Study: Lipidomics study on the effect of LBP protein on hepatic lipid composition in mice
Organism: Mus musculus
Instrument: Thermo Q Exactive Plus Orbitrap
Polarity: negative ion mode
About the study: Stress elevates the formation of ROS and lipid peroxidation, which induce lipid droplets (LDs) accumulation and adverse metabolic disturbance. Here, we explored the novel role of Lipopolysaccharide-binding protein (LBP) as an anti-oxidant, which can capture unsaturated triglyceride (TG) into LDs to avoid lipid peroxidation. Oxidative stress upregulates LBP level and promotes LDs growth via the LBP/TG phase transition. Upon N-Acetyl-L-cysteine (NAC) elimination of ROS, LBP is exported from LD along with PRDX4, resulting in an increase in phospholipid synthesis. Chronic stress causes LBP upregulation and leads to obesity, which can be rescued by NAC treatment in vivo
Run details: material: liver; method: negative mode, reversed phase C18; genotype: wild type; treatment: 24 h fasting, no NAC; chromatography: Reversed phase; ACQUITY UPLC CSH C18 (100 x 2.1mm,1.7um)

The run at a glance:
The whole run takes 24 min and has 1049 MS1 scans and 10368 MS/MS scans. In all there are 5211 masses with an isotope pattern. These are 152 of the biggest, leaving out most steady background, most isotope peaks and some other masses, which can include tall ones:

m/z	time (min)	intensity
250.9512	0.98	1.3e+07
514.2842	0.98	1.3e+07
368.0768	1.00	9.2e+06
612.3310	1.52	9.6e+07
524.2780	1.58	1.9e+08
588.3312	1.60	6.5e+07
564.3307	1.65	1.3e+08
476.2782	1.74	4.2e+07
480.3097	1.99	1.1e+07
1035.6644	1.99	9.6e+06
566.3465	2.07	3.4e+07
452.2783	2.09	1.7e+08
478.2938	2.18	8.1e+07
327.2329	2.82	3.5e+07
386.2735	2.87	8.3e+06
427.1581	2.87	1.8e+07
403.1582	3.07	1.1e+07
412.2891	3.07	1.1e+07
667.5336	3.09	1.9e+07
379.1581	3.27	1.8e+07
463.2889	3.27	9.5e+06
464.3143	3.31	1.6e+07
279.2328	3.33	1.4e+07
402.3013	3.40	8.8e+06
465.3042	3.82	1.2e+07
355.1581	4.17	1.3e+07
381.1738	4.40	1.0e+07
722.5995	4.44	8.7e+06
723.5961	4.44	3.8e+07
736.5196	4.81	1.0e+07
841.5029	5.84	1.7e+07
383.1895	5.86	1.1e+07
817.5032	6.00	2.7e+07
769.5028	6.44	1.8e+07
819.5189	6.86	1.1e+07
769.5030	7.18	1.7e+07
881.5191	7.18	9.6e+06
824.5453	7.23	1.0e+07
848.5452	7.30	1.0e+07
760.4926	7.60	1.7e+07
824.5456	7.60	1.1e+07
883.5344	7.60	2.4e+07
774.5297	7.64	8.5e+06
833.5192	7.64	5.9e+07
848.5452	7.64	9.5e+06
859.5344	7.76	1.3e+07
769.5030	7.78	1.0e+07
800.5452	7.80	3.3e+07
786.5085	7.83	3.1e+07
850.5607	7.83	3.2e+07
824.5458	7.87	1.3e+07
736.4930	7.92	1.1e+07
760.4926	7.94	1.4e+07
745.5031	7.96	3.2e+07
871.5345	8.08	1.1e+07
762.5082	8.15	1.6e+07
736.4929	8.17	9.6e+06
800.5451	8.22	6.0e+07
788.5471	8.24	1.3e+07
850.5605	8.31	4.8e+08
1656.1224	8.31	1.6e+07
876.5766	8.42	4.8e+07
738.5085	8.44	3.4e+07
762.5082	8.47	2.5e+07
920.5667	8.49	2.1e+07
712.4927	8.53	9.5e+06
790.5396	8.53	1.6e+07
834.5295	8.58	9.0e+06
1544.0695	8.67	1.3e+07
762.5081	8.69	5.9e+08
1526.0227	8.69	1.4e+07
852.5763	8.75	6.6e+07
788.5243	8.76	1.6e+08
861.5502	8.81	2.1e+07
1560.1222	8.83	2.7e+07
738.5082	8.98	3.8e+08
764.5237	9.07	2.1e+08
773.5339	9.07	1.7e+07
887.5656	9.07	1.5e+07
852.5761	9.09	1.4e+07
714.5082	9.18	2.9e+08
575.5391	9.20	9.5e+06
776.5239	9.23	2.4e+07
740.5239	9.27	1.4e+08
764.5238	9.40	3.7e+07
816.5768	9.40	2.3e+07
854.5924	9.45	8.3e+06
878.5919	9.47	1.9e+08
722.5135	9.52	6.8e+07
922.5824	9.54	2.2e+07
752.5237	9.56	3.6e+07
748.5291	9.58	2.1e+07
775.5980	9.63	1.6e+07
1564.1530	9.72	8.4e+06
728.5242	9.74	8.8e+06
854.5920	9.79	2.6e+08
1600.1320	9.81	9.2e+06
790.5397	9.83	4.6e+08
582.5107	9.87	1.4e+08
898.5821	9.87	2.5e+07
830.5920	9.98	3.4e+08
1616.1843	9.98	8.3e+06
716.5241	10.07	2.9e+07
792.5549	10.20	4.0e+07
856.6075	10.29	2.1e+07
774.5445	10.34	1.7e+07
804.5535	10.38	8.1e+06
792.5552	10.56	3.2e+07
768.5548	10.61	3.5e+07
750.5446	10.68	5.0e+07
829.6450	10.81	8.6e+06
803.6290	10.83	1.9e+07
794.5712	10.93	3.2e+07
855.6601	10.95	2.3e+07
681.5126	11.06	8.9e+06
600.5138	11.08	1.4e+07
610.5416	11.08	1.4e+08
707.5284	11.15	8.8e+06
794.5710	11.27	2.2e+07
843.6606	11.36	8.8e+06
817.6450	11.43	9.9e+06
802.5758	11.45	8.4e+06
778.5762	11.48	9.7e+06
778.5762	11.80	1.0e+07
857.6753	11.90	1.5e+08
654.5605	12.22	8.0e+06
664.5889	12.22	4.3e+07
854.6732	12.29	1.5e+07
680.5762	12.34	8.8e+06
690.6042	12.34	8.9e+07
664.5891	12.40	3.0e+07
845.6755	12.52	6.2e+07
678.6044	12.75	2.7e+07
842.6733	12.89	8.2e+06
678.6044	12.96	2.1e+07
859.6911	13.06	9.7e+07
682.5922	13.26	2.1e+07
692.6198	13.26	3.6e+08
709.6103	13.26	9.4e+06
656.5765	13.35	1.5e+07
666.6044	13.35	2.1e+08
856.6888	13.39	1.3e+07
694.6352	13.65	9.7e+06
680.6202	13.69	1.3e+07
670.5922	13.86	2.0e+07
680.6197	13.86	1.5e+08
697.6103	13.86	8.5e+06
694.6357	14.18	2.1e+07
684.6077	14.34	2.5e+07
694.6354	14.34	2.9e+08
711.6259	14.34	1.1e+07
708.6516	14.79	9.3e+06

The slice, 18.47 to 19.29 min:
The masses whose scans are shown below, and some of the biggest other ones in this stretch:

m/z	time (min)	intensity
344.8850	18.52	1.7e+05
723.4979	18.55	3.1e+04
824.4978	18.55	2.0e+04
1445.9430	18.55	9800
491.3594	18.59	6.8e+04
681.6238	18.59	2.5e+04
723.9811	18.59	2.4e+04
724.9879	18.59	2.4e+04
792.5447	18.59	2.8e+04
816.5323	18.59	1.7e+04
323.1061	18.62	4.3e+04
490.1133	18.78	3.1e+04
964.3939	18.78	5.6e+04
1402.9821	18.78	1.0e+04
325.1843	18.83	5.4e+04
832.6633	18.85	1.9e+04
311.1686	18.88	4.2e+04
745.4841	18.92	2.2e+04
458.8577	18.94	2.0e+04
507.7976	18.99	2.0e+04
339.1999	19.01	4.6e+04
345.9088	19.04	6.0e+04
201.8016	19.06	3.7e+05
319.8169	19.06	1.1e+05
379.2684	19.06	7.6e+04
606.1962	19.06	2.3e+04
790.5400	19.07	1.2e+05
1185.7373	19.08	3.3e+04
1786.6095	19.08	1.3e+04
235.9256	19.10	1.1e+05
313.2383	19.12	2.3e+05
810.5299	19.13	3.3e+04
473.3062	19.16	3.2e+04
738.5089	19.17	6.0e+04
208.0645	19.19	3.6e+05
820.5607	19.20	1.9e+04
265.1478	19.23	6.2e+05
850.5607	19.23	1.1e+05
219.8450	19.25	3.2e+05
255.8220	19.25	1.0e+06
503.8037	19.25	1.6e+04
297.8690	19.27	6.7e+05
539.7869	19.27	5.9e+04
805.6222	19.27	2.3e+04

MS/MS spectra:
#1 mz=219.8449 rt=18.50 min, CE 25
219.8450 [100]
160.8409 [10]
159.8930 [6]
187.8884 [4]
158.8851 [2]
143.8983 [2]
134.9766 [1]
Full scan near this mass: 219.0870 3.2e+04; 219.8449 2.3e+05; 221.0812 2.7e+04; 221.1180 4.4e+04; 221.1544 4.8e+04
Likely inorganic or metal-containing ion.

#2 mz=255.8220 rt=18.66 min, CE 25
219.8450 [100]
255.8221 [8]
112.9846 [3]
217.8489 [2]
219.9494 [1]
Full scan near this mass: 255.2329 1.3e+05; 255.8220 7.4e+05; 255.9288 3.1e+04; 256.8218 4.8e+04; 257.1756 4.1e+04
Likely inorganic or metal-containing ion. A better scan would help confirm this.

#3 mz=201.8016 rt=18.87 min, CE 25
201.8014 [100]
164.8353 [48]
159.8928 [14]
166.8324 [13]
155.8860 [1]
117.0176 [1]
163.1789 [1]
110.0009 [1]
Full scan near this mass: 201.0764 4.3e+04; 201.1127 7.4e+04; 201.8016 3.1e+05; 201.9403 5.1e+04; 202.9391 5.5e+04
Likely inorganic or metal-containing ion.

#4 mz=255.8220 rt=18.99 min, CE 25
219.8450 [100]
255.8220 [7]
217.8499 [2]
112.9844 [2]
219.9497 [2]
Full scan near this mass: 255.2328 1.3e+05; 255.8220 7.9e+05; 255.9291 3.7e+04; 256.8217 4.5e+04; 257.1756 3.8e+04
Likely inorganic or metal-containing ion. A better scan would help confirm this.

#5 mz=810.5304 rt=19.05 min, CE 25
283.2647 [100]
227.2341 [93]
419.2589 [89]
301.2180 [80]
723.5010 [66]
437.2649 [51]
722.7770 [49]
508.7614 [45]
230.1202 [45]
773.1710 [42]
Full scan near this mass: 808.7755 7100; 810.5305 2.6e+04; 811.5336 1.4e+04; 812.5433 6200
The ion is C44H77NO10P-.

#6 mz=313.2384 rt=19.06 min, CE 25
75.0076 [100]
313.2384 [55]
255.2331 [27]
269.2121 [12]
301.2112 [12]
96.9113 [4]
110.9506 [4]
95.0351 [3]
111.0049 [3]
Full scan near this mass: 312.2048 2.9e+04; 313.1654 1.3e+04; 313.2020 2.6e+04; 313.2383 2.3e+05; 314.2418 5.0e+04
Ion C18H33O4-, likely [M-H]- of C18H34O4; structure open.

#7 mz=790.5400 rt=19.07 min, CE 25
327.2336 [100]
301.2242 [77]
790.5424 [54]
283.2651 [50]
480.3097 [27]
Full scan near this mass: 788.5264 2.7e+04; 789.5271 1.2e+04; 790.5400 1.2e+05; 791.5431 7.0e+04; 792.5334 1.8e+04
Ion C45H77NO8P-, likely [M-H]- of C45H78NO8P; structure open.

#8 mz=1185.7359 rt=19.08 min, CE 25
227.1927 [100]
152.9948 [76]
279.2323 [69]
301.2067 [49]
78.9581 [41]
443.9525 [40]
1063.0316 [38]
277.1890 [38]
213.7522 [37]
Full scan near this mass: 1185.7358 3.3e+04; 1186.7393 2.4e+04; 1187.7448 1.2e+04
Ion C63H111O16P2-, likely [M-H]- of C63H112O16P2; structure open. Class: Glycerophospholipids.
Candidates for C63H112O16P2 [M-H]-, with the chance of each: CCCCCC=CCC=CCCCCCCCC(=O)OCC(O)COP(=O)(O)OCC(O)COP(=O)(O)OCC(COC(=O)CCCCCCCC=CCC=CCCCCC)OC(=O)CCCCCCCC=CCC=CCCCCC: 0.43; 1,2,2'-trilinoleoyl-,1'-monolysocardiolipin, CCCCCC=CCC=CCCCCCCCC(=O)OCC(COP(=O)(O)OCC(O)COP(=O)(O)OCC(CO)OC(=O)CCCCCCCC=CCC=CCCCCC)OC(=O)CCCCCCCC=CCC=CCCCCC: 0.04; not listed: 0.53
Peaks: 78.9581: O3P-; 152.9948: C3H6O5P-; 279.2323: C18H31O2-; 301.2067: C13H35O3P2-

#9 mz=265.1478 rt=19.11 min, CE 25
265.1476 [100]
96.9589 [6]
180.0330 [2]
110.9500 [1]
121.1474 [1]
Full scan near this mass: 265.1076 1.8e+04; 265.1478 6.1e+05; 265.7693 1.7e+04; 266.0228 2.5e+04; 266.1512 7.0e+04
Ion formula probably C12H25O4S-.

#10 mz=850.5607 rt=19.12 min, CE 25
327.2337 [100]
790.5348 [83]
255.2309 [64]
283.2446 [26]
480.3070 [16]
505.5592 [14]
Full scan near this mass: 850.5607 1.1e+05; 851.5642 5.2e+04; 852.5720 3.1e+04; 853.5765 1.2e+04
[M+HCOO]- of PC 38:6, C46H80NO8P.

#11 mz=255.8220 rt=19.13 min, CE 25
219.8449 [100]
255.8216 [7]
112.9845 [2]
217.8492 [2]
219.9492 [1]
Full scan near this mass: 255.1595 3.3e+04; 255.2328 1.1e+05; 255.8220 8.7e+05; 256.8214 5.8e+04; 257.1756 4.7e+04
Likely inorganic or metal-containing ion. A better scan would help confirm this.

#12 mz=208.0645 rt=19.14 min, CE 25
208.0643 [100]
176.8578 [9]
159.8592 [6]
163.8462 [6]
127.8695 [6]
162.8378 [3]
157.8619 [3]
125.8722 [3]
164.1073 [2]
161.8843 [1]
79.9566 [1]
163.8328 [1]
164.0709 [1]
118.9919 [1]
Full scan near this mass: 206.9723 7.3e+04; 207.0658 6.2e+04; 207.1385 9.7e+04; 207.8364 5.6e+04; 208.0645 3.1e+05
Likely inorganic or metal-containing ion.

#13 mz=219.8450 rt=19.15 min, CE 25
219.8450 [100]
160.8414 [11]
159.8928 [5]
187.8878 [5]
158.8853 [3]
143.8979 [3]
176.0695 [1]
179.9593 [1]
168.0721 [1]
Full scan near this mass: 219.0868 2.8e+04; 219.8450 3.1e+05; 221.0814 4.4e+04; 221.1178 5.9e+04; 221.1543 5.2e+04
Likely inorganic or metal-containing ion.

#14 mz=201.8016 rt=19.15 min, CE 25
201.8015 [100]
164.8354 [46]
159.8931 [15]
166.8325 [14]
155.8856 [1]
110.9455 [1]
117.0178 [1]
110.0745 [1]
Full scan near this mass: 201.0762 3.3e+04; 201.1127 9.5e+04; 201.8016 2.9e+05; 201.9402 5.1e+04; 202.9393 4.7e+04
Likely inorganic or metal-containing ion.

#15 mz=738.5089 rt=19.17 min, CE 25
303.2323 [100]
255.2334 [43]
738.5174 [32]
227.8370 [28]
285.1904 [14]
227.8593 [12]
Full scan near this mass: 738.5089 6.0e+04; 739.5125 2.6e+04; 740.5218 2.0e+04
Probably PE 36:4, C41H74NO8P, as [M-H]-.
Peaks: 255.2334: C16H31O2-; 303.2323: C20H31O2-

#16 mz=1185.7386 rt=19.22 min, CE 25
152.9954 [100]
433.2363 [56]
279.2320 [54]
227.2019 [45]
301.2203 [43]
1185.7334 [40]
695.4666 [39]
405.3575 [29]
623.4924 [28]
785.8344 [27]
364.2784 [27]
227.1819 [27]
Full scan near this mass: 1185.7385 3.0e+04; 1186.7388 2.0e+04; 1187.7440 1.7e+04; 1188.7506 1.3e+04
Ion formula probably C63H111O16P2-. A better scan would help confirm this.
Candidates for C63H112O16P2 [M-H]-, with the chance of each: CCCCCC=CCC=CCCCCCCCC(=O)OCC(O)COP(=O)(O)OCC(O)COP(=O)(O)OCC(COC(=O)CCCCCCCC=CCC=CCCCCC)OC(=O)CCCCCCCC=CCC=CCCCCC: 0.27; not listed: 0.73
Peaks: 152.9954: C3H6O5P-; 227.2019: C14H27O2-; 279.2320: C18H31O2-; 405.3575: C23H49O5-; 433.2363: C21H38O7P-; 695.4666: C39H68O8P-; 1185.7334: precursor

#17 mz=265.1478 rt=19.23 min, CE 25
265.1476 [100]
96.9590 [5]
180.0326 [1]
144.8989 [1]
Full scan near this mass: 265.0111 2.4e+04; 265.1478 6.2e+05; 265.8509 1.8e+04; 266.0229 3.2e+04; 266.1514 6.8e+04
Ion formula probably C12H25O4S-.

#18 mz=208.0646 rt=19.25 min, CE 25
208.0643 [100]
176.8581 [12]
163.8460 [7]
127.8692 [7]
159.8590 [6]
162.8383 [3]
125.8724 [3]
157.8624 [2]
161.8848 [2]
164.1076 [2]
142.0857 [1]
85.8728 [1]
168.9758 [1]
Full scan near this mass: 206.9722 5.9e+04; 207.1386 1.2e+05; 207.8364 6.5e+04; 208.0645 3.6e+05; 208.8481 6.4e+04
Likely inorganic or metal-containing ion.

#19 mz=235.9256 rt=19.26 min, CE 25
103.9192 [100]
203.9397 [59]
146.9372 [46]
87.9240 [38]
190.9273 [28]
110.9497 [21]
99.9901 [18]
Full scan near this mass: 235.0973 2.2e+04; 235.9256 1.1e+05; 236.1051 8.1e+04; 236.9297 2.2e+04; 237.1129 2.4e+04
Likely inorganic or metal-containing ion.

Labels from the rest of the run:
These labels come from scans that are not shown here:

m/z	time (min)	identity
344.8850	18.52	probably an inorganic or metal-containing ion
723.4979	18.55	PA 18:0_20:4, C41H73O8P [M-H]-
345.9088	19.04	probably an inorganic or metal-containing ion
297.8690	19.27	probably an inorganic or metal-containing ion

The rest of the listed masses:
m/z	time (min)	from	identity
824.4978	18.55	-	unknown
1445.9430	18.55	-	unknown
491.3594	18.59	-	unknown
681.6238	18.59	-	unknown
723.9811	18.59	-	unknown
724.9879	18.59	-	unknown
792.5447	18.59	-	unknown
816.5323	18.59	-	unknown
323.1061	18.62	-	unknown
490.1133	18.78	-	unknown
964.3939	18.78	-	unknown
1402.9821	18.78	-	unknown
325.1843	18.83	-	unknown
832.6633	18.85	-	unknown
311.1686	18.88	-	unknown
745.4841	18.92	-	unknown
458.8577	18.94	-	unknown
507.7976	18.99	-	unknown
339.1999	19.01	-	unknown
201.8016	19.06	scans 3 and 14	probably an inorganic or metal-containing ion
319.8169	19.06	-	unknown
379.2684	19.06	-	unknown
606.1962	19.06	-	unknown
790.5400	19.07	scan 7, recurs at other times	probably C45H78NO8P [M-H]- (perhaps background, or a peak's tail)
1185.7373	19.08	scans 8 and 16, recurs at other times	probably C63H112O16P2 [M-H]- (perhaps background, or a peak's tail)
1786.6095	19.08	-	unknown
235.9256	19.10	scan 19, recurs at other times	probably an inorganic or metal-containing ion (perhaps background, or a peak's tail)
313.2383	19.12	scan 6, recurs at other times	probably C18H34O4 [M-H]- (perhaps background, or a peak's tail)
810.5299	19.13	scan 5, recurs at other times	probably C44H77NO10P- (perhaps background, or a peak's tail)
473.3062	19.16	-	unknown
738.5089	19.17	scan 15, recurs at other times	likely PE 36:4, C41H74NO8P [M-H]- (perhaps background, or a peak's tail)
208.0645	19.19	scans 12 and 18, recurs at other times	probably an inorganic or metal-containing ion (perhaps background, or a peak's tail)
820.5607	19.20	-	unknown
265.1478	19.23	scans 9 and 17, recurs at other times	tentatively C12H25O4S- (perhaps background, or a peak's tail)
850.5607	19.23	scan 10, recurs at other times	likely PC 38:6, C46H80NO8P [M+HCOO]- (perhaps background, or a peak's tail)
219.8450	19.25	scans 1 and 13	probably an inorganic or metal-containing ion
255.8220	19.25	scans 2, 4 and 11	probably an inorganic or metal-containing ion
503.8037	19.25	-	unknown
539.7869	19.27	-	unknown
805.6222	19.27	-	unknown